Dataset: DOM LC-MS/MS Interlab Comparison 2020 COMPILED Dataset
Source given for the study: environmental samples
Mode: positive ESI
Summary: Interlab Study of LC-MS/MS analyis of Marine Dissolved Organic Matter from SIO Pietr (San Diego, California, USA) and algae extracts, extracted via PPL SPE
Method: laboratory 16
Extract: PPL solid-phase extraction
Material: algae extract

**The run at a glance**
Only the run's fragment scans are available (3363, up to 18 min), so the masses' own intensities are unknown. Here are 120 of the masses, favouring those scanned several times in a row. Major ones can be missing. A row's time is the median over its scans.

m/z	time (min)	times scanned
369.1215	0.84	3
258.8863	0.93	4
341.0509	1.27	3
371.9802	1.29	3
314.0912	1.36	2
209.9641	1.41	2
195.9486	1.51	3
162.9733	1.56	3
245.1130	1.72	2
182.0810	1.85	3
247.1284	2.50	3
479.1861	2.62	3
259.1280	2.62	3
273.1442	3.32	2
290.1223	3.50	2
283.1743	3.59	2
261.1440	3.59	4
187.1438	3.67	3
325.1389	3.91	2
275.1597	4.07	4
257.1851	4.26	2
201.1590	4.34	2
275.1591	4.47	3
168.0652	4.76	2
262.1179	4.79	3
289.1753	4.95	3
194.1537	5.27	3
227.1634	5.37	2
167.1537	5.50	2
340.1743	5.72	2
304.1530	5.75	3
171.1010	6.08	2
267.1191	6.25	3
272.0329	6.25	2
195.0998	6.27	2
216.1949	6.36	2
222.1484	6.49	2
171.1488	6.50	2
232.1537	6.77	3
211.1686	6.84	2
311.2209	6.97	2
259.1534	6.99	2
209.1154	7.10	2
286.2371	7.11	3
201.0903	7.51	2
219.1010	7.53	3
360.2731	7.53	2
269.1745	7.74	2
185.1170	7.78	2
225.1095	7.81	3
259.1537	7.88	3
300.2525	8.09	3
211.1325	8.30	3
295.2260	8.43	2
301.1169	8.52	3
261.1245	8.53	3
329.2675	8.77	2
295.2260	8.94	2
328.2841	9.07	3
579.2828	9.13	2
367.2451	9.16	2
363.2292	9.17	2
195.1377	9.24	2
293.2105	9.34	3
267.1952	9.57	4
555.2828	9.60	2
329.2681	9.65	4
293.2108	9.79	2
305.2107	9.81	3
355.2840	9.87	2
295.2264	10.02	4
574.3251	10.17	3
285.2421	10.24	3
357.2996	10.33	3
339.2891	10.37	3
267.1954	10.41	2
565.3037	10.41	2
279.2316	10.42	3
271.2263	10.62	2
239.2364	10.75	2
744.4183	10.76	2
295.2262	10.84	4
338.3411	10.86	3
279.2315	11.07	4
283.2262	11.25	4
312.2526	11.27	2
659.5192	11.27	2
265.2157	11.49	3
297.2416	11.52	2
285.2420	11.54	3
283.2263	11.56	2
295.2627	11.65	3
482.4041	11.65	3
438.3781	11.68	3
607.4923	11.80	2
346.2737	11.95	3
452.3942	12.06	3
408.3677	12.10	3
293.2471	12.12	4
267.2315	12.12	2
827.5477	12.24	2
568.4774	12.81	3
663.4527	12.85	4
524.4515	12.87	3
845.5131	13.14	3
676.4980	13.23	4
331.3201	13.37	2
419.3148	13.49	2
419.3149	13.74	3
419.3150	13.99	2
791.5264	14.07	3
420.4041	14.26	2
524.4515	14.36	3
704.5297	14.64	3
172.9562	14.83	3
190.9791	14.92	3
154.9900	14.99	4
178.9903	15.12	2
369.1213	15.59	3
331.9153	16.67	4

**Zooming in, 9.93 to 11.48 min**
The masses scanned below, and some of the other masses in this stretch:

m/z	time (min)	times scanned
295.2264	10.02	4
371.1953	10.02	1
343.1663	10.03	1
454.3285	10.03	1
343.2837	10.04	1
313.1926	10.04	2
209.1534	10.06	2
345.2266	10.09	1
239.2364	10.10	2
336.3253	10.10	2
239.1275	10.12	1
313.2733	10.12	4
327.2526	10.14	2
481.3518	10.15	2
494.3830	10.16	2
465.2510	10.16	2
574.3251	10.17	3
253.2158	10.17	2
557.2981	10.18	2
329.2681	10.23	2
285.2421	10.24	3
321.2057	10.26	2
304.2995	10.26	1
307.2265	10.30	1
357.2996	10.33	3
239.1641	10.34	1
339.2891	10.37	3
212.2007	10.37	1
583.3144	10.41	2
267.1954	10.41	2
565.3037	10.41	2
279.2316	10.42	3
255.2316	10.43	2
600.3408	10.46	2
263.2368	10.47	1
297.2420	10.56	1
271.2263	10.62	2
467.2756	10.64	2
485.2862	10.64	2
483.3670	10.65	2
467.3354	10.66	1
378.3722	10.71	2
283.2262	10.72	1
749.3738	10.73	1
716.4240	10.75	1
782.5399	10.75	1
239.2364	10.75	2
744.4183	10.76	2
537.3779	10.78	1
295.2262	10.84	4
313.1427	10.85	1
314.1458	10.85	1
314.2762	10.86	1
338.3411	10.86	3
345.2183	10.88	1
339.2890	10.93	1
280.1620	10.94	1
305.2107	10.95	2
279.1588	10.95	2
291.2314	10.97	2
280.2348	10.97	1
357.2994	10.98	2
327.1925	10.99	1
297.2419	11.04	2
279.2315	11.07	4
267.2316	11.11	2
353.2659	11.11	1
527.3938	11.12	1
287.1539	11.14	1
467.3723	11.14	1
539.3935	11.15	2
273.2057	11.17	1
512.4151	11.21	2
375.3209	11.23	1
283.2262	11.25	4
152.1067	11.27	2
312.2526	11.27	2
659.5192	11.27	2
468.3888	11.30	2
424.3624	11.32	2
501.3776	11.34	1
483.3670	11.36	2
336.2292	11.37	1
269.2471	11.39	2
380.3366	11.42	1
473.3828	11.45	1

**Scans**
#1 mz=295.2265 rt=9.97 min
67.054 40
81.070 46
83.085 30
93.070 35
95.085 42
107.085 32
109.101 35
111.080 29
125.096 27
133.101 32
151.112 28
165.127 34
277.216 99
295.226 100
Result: Ion formula C18H31O3+; adduct and structure open. Estimated probability 1.00.
Assigned peaks: m/z 67.054 C5H7+ | m/z 81.070 C6H9+ | m/z 83.085 C6H11+ | m/z 93.070 C7H9+ | m/z 95.085 C7H11+ | m/z 107.085 C8H11+ | m/z 109.101 C8H13+ | m/z 111.080 C7H11O+ | m/z 125.096 C8H13O+ | m/z 133.101 C10H13+ | m/z 151.112 C10H15O+ | m/z 165.127 C11H17O+ | m/z 277.216 C18H29O2+ (loss of H2O) | m/z 295.226 precursor

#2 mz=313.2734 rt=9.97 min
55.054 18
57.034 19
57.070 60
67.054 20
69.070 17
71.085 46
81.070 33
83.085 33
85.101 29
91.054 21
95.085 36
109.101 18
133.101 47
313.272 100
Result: Ion formula C19H37O3+; adduct and structure open. Estimated probability 1.00. Class: Glycerolipids. May be an in-source fragment.
Assigned peaks: m/z 55.054 C4H7+ | m/z 57.034 C3H5O+ | m/z 57.070 C4H9+ | m/z 67.054 C5H7+ | m/z 69.070 C5H9+ | m/z 71.085 C5H11+ | m/z 81.070 C6H9+ | m/z 83.085 C6H11+ | m/z 85.101 C6H13+ | m/z 91.054 C7H7+ | m/z 95.085 C7H11+ | m/z 109.101 C8H13+ | m/z 133.101 C10H13+ | m/z 313.272 precursor

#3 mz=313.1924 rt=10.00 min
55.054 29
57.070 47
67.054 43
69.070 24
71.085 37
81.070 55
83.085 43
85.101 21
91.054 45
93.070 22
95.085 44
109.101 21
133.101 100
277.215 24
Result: Mass differences fit HCl to 277.215. By mass alone: 133.101 C10H13+, 109.101 C8H13+, 95.085 C7H11+, 93.070 C7H9+, 91.054 C7H7+, 85.101 C6H13+, 83.085 C6H11+, 81.070 C6H9+, 71.085 C5H11+, 69.070 C5H9+, 67.054 C5H7+, 57.070 C4H9+, 55.054 C4H7+. Often a marker: 91.054 (benzyl or tropylium); isomers are possible. Tentative formulas, best first: C17H30O3P+, score 0.28.

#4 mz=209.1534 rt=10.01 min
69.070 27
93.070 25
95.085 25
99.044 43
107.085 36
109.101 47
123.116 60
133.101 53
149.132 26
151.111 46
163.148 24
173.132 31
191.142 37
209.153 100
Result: Ion formula C13H21O2+; adduct and structure open. Estimated probability 1.00.
Assigned peaks: m/z 69.070 C5H9+ | m/z 93.070 C7H9+ | m/z 95.085 C7H11+ | m/z 99.044 C5H7O2+ | m/z 107.085 C8H11+ | m/z 109.101 C8H13+ | m/z 123.116 C9H15+ (loss of C4H6O2) | m/z 133.101 C10H13+ (loss of C3H8O2) | m/z 149.132 C11H17+ (loss of C2H4O2) | m/z 151.111 C10H15O+ (loss of C3H6O) | m/z 163.148 C12H19+ (loss of CH2O2) | m/z 173.132 C13H17+ (loss of 2 H2O) | m/z 191.142 C13H19O+ (loss of H2O) | m/z 209.153 precursor

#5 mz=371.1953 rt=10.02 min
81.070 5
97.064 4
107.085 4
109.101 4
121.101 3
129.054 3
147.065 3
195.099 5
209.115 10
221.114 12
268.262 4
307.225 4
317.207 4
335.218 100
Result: Likely formula C18H33ClO4 ([M+Na]+, ion C18H33ClNaO4+). Estimated probability 0.83.
Structure candidates for C18H33ClO4 [M+Na]+, most likely first: CCCCCC(O)C(Cl)C=CC(O)CCCCCCCC(=O)O (in silico): 5% | CCCCCC(O)C=CC(Cl)C(O)CCCCCCCC(=O)O (in silico): 3% | CCCCCC(Cl)C(O)C=CC(O)CCCCCCCC(=O)O (in silico): 3% | other: 89%
Assigned peaks: m/z 81.070 C6H9+ | m/z 109.101 C8H13+ | m/z 195.099 C9H16NaO3+ | m/z 209.115 C10H18NaO3+ | m/z 221.114 C11H18NaO3+ | m/z 307.225 C17H32NaO3+ (loss of CHClO) | m/z 335.218 C18H32NaO4+ (loss of HCl)

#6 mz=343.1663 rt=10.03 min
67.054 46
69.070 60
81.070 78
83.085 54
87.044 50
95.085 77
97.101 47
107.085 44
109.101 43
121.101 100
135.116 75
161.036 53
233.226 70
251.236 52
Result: Tentative formulas, best first: C17H28O5P+, score 0.83. Under C17H28O5P+: assigned ions: 161.036 C6H10O3P+, 135.116 C10H15+, 121.101 C9H13+, 109.101 C8H13+, 107.085 C8H11+, 97.101 C7H13+, 95.085 C7H11+, 87.044 C4H7O2+, 83.085 C6H11+, 81.070 C6H9+, 69.070 C5H9+, 67.054 C5H7+.

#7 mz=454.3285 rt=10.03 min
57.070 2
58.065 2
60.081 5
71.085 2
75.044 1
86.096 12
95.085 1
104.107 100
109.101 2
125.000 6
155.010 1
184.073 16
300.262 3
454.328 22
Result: Probably LPC O-14:0, C22H48NO6P, as [M+H]+. Estimated probability 0.81.
Assigned peaks: m/z 60.081 C3H10N+ | m/z 86.096 C5H12N+ | m/z 104.107 C5H14NO+ | m/z 125.000 C2H6O4P+ | m/z 184.073 C5H15NO4P+ | m/z 454.328 precursor

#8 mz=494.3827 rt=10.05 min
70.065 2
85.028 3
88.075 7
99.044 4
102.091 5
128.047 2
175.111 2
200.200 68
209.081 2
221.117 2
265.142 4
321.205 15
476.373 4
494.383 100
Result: Likely formula C29H51NO5 ([M+H]+, ion C29H52NO5+). Estimated probability 0.74.
Assigned peaks: m/z 85.028 C4H5O2+ | m/z 88.075 C4H10NO+ | m/z 99.044 C5H7O2+ | m/z 102.091 C5H12NO+ | m/z 200.200 C12H26NO+ | m/z 265.142 C15H21O4+ | m/z 321.205 C19H29O4+ | m/z 476.373 C29H50NO4+ (loss of H2O) | m/z 494.383 precursor

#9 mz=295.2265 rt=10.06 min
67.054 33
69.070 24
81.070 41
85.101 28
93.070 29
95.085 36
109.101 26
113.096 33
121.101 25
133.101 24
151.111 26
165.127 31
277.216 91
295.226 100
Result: Ion formula C18H31O3+; adduct and structure open. Estimated probability 1.00.
Assigned peaks: m/z 67.054 C5H7+ | m/z 69.070 C5H9+ | m/z 81.070 C6H9+ | m/z 85.101 C6H13+ | m/z 93.070 C7H9+ | m/z 95.085 C7H11+ | m/z 109.101 C8H13+ | m/z 113.096 C7H13O+ | m/z 121.101 C9H13+ | m/z 133.101 C10H13+ | m/z 151.111 C10H15O+ | m/z 165.127 C11H17O+ | m/z 277.216 C18H29O2+ (loss of H2O) | m/z 295.226 precursor

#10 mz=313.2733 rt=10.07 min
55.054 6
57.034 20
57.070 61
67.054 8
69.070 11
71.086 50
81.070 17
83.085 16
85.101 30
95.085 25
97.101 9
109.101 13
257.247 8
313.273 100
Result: Ion formula C19H37O3+; adduct and structure open. Estimated probability 1.00. Class: Glycerolipids. May be an in-source fragment.
Assigned peaks: m/z 55.054 C4H7+ | m/z 57.034 C3H5O+ | m/z 57.070 C4H9+ | m/z 67.054 C5H7+ | m/z 69.070 C5H9+ | m/z 71.086 C5H11+ | m/z 81.070 C6H9+ | m/z 83.085 C6H11+ | m/z 85.101 C6H13+ | m/z 95.085 C7H11+ | m/z 97.101 C7H13+ | m/z 109.101 C8H13+ | m/z 257.247 C16H33O2+ (loss of C3H4O) | m/z 313.273 precursor

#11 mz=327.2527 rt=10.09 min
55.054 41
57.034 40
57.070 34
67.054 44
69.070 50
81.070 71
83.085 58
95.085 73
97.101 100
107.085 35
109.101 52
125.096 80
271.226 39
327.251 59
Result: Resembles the [M+H-H2O]+ spectrum of MG 16:1 (m/z 311.2581); the precursor differs by +O. That gives C19H35O4+. Most simply an extra oxygen (hydroxylated or oxidized form), position undetermined. The formula is firmer than the structure.
Assigned peaks: m/z 55.054 C4H7+ | m/z 57.034 C3H5O+ | m/z 57.070 C4H9+ | m/z 67.054 C5H7+ | m/z 69.070 C5H9+ | m/z 81.070 C6H9+ | m/z 83.085 C6H11+ | m/z 95.085 C7H11+ | m/z 97.101 C7H13+ | m/z 107.085 C8H11+ | m/z 109.101 C8H13+ | m/z 125.096 C8H13O+ | m/z 327.251 precursor

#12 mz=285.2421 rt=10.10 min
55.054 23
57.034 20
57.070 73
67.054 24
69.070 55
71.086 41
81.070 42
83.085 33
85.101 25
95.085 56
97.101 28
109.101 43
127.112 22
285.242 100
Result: Ion formula C17H33O3+; adduct and structure open. Estimated probability 1.00. Class: Glycerolipids.
Assigned peaks: m/z 55.054 C4H7+ | m/z 57.034 C3H5O+ | m/z 57.070 C4H9+ | m/z 67.054 C5H7+ | m/z 69.070 C5H9+ | m/z 71.086 C5H11+ | m/z 81.070 C6H9+ | m/z 83.085 C6H11+ | m/z 85.101 C6H13+ | m/z 95.085 C7H11+ | m/z 97.101 C7H13+ | m/z 109.101 C8H13+ | m/z 127.112 C8H15O+ | m/z 285.242 precursor

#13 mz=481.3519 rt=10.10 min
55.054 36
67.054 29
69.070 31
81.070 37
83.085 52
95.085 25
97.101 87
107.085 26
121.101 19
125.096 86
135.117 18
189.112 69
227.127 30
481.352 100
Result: Ion formula probably C28H49O6+. Estimated probability 0.81.
Assigned peaks: m/z 55.054 C4H7+ | m/z 67.054 C5H7+ | m/z 69.070 C5H9+ | m/z 81.070 C6H9+ | m/z 83.085 C6H11+ | m/z 95.085 C7H11+ | m/z 97.101 C7H13+ | m/z 107.085 C8H11+ | m/z 121.101 C9H13+ | m/z 125.096 C8H13O+ | m/z 135.117 C10H15+ | m/z 189.112 C9H17O4+ | m/z 227.127 C12H19O4+ | m/z 481.352 precursor

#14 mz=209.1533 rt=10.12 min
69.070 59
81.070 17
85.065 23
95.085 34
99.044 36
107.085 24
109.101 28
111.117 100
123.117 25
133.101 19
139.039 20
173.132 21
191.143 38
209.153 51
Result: Ion formula C13H21O2+; adduct and structure open. Estimated probability 1.00.
Assigned peaks: m/z 69.070 C5H9+ | m/z 81.070 C6H9+ | m/z 85.065 C5H9O+ | m/z 95.085 C7H11+ | m/z 99.044 C5H7O2+ | m/z 107.085 C8H11+ | m/z 109.101 C8H13+ | m/z 111.117 C8H15+ (loss of C5H6O2) | m/z 123.117 C9H15+ (loss of C4H6O2) | m/z 133.101 C10H13+ (loss of C3H8O2) | m/z 173.132 C13H17+ (loss of 2 H2O) | m/z 191.143 C13H19O+ (loss of H2O) | m/z 209.153 precursor

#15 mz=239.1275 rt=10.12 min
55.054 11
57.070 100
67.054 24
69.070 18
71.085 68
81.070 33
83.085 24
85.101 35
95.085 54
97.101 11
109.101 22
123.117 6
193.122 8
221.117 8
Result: Likely formula C13H18O4 ([M+H]+, ion C13H19O4+). Estimated probability 0.86.
Assigned peaks: m/z 55.054 C4H7+ | m/z 57.070 C4H9+ | m/z 67.054 C5H7+ | m/z 69.070 C5H9+ | m/z 71.085 C5H11+ | m/z 81.070 C6H9+ | m/z 83.085 C6H11+ | m/z 85.101 C6H13+ | m/z 95.085 C7H11+ | m/z 97.101 C7H13+ | m/z 109.101 C8H13+ | m/z 123.117 C9H15+ | m/z 193.122 C12H17O2+ (loss of CH2O2) | m/z 221.117 C13H17O3+ (loss of H2O)

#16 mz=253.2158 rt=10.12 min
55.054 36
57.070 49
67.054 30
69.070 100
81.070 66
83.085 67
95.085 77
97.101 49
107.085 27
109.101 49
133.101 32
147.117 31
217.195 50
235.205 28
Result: Ion formula C16H29O2+; adduct and structure open. Estimated probability 1.00. Class: Fatty Acyls.
Assigned peaks: m/z 55.054 C4H7+ | m/z 57.070 C4H9+ | m/z 67.054 C5H7+ | m/z 69.070 C5H9+ | m/z 81.070 C6H9+ | m/z 83.085 C6H11+ | m/z 95.085 C7H11+ | m/z 97.101 C7H13+ | m/z 107.085 C8H11+ | m/z 109.101 C8H13+ | m/z 133.101 C10H13+ | m/z 217.195 C16H25+ (loss of 2 H2O) | m/z 235.205 C16H27O+ (loss of H2O)

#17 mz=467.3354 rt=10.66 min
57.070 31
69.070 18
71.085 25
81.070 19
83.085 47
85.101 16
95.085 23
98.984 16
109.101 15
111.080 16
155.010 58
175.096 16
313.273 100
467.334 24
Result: By mass alone: 111.080 C7H11O+, 109.101 C8H13+, 95.085 C7H11+, 85.101 C6H13+, 83.085 C6H11+, 81.070 C6H9+, 71.085 C5H11+, 69.070 C5H9+, 57.070 C4H9+.

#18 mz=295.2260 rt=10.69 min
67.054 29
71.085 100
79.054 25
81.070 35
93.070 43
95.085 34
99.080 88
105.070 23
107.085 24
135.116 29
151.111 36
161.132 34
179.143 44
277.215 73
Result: Tentatively the lipid FA 18:3;O (C18H30O3, [M+H]+). Estimated probability 0.54.
Assigned peaks: m/z 67.054 C5H7+ | m/z 71.085 C5H11+ | m/z 79.054 C6H7+ | m/z 81.070 C6H9+ | m/z 93.070 C7H9+ | m/z 95.085 C7H11+ | m/z 99.080 C6H11O+ | m/z 105.070 C8H9+ | m/z 107.085 C8H11+ | m/z 135.116 C10H15+ | m/z 151.111 C10H15O+ | m/z 161.132 C12H17+ | m/z 179.143 C12H19O+ | m/z 277.215 C18H29O2+ (loss of H2O)

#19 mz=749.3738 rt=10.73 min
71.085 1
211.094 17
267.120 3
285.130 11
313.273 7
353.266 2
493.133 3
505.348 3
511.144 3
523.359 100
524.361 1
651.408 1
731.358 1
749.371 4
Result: Tentatively the lipid SQDG 25:1;O2 (C34H62O14S, [M+Na]+). This ion alone may not settle the call. Estimated probability 0.82.
Assigned peaks: m/z 211.094 C9H16NaO4+ | m/z 313.273 C19H37O3+ | m/z 749.371 precursor

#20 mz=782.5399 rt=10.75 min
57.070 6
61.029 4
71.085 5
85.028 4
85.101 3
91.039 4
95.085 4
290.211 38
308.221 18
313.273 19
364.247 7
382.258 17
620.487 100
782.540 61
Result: Mass differences fit C6H10O5 to 620.487. By mass alone: 71.085 C5H11+, 57.070 C4H9+.

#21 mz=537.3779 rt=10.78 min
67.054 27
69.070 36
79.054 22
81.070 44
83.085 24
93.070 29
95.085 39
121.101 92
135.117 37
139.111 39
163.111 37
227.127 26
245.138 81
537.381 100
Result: Tentative formulas, best first: C31H53O7+, score 0.86. The first would be C31H52O7 as [M+H]+. Under C31H53O7+: peaks explained: 245.138 C12H21O5+, 227.127 C12H19O4+, 163.111 C11H15O+, 139.111 C9H15O+, 135.117 C10H15+, 121.101 C9H13+, 95.085 C7H11+, 93.070 C7H9+, 83.085 C6H11+, 81.070 C6H9+, 79.054 C6H7+, 69.070 C5H9+, 67.054 C5H7+.

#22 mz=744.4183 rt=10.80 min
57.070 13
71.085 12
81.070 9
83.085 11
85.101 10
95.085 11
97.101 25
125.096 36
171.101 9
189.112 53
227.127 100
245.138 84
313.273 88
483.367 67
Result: Elutes with scan 19, and together they fit one molecule, C34H62O14S, as [M+Na]+ there and [M+NH4]+ here. Tentatively the lipid SQDG 25:1;O2 (C34H62O14S, [M+NH4]+). Estimated probability 0.90.
Assigned peaks: m/z 57.070 C4H9+ | m/z 71.085 C5H11+ | m/z 81.070 C6H9+ | m/z 83.085 C6H11+ | m/z 85.101 C6H13+ | m/z 95.085 C7H11+ | m/z 97.101 C7H13+ | m/z 125.096 C8H13O+ | m/z 171.101 C9H15O3+ | m/z 189.112 C9H17O4+ | m/z 227.127 C12H19O4+ | m/z 245.138 C12H21O5+ | m/z 313.273 C19H37O3+ | m/z 483.367 C28H51O6+

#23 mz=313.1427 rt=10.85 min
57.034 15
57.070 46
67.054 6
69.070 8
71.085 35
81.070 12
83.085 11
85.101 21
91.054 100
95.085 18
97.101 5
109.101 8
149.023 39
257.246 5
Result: Likely Benzyl butyl phthalate, CCCCOC(=O)c1ccccc1C(=O)OCc1ccccc1 or a close isomer (C19H20O4, [M+H]+). Estimated probability 0.83. Class: Benzene and substituted derivatives.
Structure candidates for C19H20O4 [M+H]+, most likely first: Benzyl butyl phthalate, CCCCOC(=O)c1ccccc1C(=O)OCc1ccccc1: 36% | other: 64%
Assigned peaks: m/z 57.034 C3H5O+ | m/z 57.070 C4H9+ | m/z 67.054 C5H7+ | m/z 69.070 C5H9+ | m/z 71.085 C5H11+ | m/z 81.070 C6H9+ | m/z 83.085 C6H11+ | m/z 85.101 C6H13+ | m/z 91.054 C7H7+ | m/z 95.085 C7H11+ | m/z 97.101 C7H13+ | m/z 109.101 C8H13+ | m/z 149.023 C8H5O3+

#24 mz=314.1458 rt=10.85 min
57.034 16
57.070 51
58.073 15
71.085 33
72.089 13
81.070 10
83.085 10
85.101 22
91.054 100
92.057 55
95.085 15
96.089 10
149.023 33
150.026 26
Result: Likely Benzyl butyl phthalate, CCCCOC(=O)c1ccccc1C(=O)OCc1ccccc1 or a close isomer (C19H20O4, [M+H]+). Estimated probability 0.78. Class: Benzene and substituted derivatives. The selected precursor is its M+1 isotope peak.

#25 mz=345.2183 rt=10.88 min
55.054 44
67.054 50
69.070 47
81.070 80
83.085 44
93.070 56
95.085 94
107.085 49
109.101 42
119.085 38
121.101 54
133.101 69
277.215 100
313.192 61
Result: Mass differences fit CH4O to 313.192. By mass alone: 133.101 C10H13+, 121.101 C9H13+, 119.085 C9H11+, 109.101 C8H13+, 107.085 C8H11+, 95.085 C7H11+, 93.070 C7H9+, 83.085 C6H11+, 81.070 C6H9+, 69.070 C5H9+, 67.054 C5H7+, 55.054 C4H7+. Tentative formulas, best first: C18H34O4P+, score 0.28; C20H34KO2+, score 0.11.

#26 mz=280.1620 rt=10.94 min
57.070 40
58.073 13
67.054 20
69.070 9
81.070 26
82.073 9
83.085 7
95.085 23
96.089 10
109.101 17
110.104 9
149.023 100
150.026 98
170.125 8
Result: Likely formula C16H22O4 ([M+H]+, ion C16H23O4+). The selected precursor is its M+1 isotope peak. Estimated probability 0.92.

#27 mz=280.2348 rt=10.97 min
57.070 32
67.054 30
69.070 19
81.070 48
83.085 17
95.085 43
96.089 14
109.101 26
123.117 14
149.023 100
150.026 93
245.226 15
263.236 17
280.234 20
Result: Ion formula C18H31O2+; adduct and structure open. The selected precursor is its M+1 isotope peak.

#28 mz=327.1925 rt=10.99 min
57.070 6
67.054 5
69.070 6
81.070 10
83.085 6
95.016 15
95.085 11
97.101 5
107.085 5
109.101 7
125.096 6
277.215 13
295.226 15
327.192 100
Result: Ion formula C19H28NaO3+; adduct and structure open. This ion alone may not settle the call. Estimated probability 0.97.
Assigned peaks: m/z 57.070 C4H9+ | m/z 67.054 C5H7+ | m/z 69.070 C5H9+ | m/z 81.070 C6H9+ | m/z 83.085 C6H11+ | m/z 95.085 C7H11+ | m/z 97.101 C7H13+ | m/z 107.085 C8H11+ | m/z 109.101 C8H13+ | m/z 125.096 C8H13O+ | m/z 327.192 precursor

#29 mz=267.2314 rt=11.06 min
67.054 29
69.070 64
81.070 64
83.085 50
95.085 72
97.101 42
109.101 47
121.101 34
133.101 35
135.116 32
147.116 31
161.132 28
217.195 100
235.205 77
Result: Ion formula C17H31O2+; adduct and structure open. Estimated probability 1.00.
Assigned peaks: m/z 67.054 C5H7+ | m/z 69.070 C5H9+ | m/z 81.070 C6H9+ | m/z 83.085 C6H11+ | m/z 95.085 C7H11+ | m/z 97.101 C7H13+ | m/z 109.101 C8H13+ | m/z 121.101 C9H13+ | m/z 133.101 C10H13+ | m/z 135.116 C10H15+ | m/z 217.195 C16H25+ | m/z 235.205 C16H27O+ (loss of CH4O)

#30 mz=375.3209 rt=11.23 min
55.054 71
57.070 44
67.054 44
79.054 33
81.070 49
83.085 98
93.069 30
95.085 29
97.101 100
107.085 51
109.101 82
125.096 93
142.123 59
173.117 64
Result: Tentative formulas, best first: C20H43N2O4+, score 0.65. Under C20H43N2O4+: assigned ions: 173.117 C9H17O3+, 142.123 C8H16NO+, 125.096 C8H13O+, 109.101 C8H13+, 107.085 C8H11+, 97.101 C7H13+, 95.085 C7H11+, 93.069 C7H9+, 83.085 C6H11+, 81.070 C6H9+, 79.054 C6H7+, 67.054 C5H7+, 57.070 C4H9+, 55.054 C4H7+.

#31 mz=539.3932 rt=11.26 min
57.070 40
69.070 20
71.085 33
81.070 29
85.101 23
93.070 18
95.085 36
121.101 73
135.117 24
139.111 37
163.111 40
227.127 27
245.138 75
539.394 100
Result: Ion formula probably C31H55O7+. Estimated probability 0.67.
Assigned peaks: m/z 57.070 C4H9+ | m/z 69.070 C5H9+ | m/z 71.085 C5H11+ | m/z 81.070 C6H9+ | m/z 85.101 C6H13+ | m/z 93.070 C7H9+ | m/z 95.085 C7H11+ | m/z 121.101 C9H13+ | m/z 135.117 C10H15+ | m/z 139.111 C9H15O+ | m/z 163.111 C11H15O+ | m/z 227.127 C12H19O4+ | m/z 245.138 C12H21O5+ | m/z 539.394 precursor

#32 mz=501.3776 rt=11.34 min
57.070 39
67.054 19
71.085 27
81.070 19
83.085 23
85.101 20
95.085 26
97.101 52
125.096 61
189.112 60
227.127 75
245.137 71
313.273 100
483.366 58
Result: Ion formula probably C28H53O7+.
Assigned peaks: m/z 57.070 C4H9+ | m/z 67.054 C5H7+ | m/z 71.085 C5H11+ | m/z 81.070 C6H9+ | m/z 83.085 C6H11+ | m/z 85.101 C6H13+ | m/z 95.085 C7H11+ | m/z 97.101 C7H13+ | m/z 125.096 C8H13O+ | m/z 189.112 C9H17O4+ | m/z 227.127 C12H19O4+ | m/z 245.137 C12H21O5+ | m/z 313.273 C19H37O3+ | m/z 483.366 C28H51O6+ (loss of H2O)

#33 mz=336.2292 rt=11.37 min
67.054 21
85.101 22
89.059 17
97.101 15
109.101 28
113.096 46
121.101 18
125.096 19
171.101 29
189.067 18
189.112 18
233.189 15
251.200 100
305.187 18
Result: Mass differences fit CH5N to 305.187. By mass alone: 171.101 C9H15O3+, 125.096 C8H13O+, 121.101 C9H13+, 113.096 C7H13O+, 109.101 C8H13+, 97.101 C7H13+, 89.059 C4H9O2+, 85.101 C6H13+, 67.054 C5H7+. Often a marker: 89.059 (polyethylene glycol unit); isomers are possible.

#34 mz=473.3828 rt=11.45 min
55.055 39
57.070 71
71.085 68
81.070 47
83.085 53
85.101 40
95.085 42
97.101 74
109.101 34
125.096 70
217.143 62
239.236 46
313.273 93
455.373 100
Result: Ion formula probably C27H53O6+.
Assigned peaks: m/z 55.055 C4H7+ | m/z 57.070 C4H9+ | m/z 71.085 C5H11+ | m/z 81.070 C6H9+ | m/z 83.085 C6H11+ | m/z 85.101 C6H13+ | m/z 95.085 C7H11+ | m/z 97.101 C7H13+ | m/z 109.101 C8H13+ | m/z 125.096 C8H13O+ | m/z 217.143 C11H21O4+ | m/z 239.236 C16H31O+ | m/z 313.273 C19H37O3+ | m/z 455.373 C27H51O5+ (loss of H2O)

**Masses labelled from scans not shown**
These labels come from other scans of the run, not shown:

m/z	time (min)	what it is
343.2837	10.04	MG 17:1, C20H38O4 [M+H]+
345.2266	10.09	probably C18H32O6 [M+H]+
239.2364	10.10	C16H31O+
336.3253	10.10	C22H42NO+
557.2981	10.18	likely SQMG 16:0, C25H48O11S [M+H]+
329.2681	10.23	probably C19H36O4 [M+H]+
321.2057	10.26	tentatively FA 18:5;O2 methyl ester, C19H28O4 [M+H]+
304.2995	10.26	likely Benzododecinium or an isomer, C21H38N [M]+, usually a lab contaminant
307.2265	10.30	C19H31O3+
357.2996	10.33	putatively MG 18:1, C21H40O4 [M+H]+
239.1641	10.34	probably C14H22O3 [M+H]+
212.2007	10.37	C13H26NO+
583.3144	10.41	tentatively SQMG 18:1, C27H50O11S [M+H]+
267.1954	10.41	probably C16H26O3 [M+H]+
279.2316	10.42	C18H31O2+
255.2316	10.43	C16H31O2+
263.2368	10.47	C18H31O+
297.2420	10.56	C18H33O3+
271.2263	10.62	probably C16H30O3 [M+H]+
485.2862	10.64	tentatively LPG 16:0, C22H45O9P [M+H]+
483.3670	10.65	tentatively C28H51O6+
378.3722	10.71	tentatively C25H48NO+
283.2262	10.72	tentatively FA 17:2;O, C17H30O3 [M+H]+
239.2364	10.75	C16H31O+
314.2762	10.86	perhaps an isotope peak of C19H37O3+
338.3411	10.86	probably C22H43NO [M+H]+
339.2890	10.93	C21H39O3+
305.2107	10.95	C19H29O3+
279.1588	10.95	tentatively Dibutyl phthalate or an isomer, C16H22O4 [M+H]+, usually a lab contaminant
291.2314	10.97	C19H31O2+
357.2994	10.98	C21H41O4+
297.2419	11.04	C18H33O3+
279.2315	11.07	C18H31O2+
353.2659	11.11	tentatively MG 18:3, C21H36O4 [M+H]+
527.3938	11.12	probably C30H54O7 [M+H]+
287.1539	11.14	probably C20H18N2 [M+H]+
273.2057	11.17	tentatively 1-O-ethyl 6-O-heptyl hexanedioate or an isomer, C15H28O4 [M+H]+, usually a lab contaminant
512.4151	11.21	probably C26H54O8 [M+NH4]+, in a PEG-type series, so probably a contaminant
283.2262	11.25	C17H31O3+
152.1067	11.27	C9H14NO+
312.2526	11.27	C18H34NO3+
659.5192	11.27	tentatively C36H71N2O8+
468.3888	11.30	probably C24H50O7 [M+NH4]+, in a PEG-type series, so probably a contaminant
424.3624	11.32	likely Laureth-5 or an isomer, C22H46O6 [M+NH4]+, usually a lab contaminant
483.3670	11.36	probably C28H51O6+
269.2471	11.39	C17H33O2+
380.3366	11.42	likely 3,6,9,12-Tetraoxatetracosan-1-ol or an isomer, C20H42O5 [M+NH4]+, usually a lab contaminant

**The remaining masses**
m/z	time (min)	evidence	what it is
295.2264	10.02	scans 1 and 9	C18H31O3+
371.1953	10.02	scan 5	probably C18H33ClO4 [M+Na]+
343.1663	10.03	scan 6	unlabelled
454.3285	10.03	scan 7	likely LPC O-14:0, C22H48NO6P [M+H]+
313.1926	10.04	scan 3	unlabelled
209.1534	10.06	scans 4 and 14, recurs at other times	C13H21O2+ (perhaps background, or a peak's tail)
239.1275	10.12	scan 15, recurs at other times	probably C13H18O4 [M+H]+ (perhaps background, or a peak's tail)
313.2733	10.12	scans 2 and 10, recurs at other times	C19H37O3+ (perhaps background, or a peak's tail)
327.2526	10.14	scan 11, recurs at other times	C19H35O4+ (perhaps background, or a peak's tail)
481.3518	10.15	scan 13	tentatively C28H49O6+
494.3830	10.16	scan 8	probably C29H51NO5 [M+H]+
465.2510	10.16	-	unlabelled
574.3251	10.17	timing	probably [M+NH4]+ of the molecule that gives 557.2981 (likely SQMG 16:0)
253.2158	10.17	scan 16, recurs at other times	C16H29O2+ (perhaps background, or a peak's tail)
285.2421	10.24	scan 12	C17H33O3+
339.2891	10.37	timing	probably [M+H-H2O]+ of the molecule that gives 357.2996 (putatively MG 18:1)
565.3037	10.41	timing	probably [M+H-H2O]+ of the molecule that gives 583.3144 (tentatively SQMG 18:1)
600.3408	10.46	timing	probably [M+NH4]+ of the molecule that gives 583.3144 (tentatively SQMG 18:1)
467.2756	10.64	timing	probably [M+H-H2O]+ of the molecule that gives 485.2862 (tentatively LPG 16:0)
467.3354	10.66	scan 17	unlabelled
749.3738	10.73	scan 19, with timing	probably [M+Na]+ of the molecule that gives 744.4183 (tentatively SQDG 25:1;O2)
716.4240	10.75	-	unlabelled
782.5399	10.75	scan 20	unlabelled
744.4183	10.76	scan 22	tentatively SQDG 25:1;O2, C34H62O14S [M+NH4]+
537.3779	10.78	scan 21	unlabelled
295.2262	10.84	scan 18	tentatively FA 18:3;O, C18H30O3 [M+H]+
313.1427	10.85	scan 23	likely Benzyl butyl phthalate or an isomer, C19H20O4 [M+H]+, usually a lab contaminant
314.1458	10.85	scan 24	perhaps an isotope peak of C19H21O4+
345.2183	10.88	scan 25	unlabelled
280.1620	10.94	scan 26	perhaps an isotope peak of C16H23O4+
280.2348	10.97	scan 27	perhaps an isotope peak of C18H31O2+
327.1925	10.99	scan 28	probably C19H28NaO3+
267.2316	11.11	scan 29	C17H31O2+
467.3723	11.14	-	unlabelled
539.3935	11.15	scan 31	tentatively C31H55O7+
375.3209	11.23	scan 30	unlabelled
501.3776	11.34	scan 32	tentatively C28H53O7+
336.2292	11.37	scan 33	unlabelled
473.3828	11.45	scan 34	tentatively C27H53O6+

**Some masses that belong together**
- At 10.18 min, 2 masses probably come from one molecule, likely SQMG 16:0 (C25H48O11S): 557.2981 [M+H]+ and 574.3251 [M+NH4]+.
- At 10.33 min, 2 masses probably come from one molecule, putatively MG 18:1 (C21H40O4): 357.2996 [M+H]+ and 339.2891 [M+H-H2O]+.
- At 10.41 min, 3 masses probably come from one molecule, tentatively SQMG 18:1 (C27H50O11S): 583.3144 [M+H]+, 600.3408 [M+NH4]+ and 565.3037 [M+H-H2O]+.
- At 10.64 min, 2 masses probably come from one molecule, tentatively LPG 16:0 (C22H45O9P): 485.2862 [M+H]+ and 467.2756 [M+H-H2O]+.
- At 10.76 min, 2 masses probably come from one molecule, tentatively SQDG 25:1;O2 (C34H62O14S): 744.4183 [M+NH4]+ and 749.3738 [M+Na]+.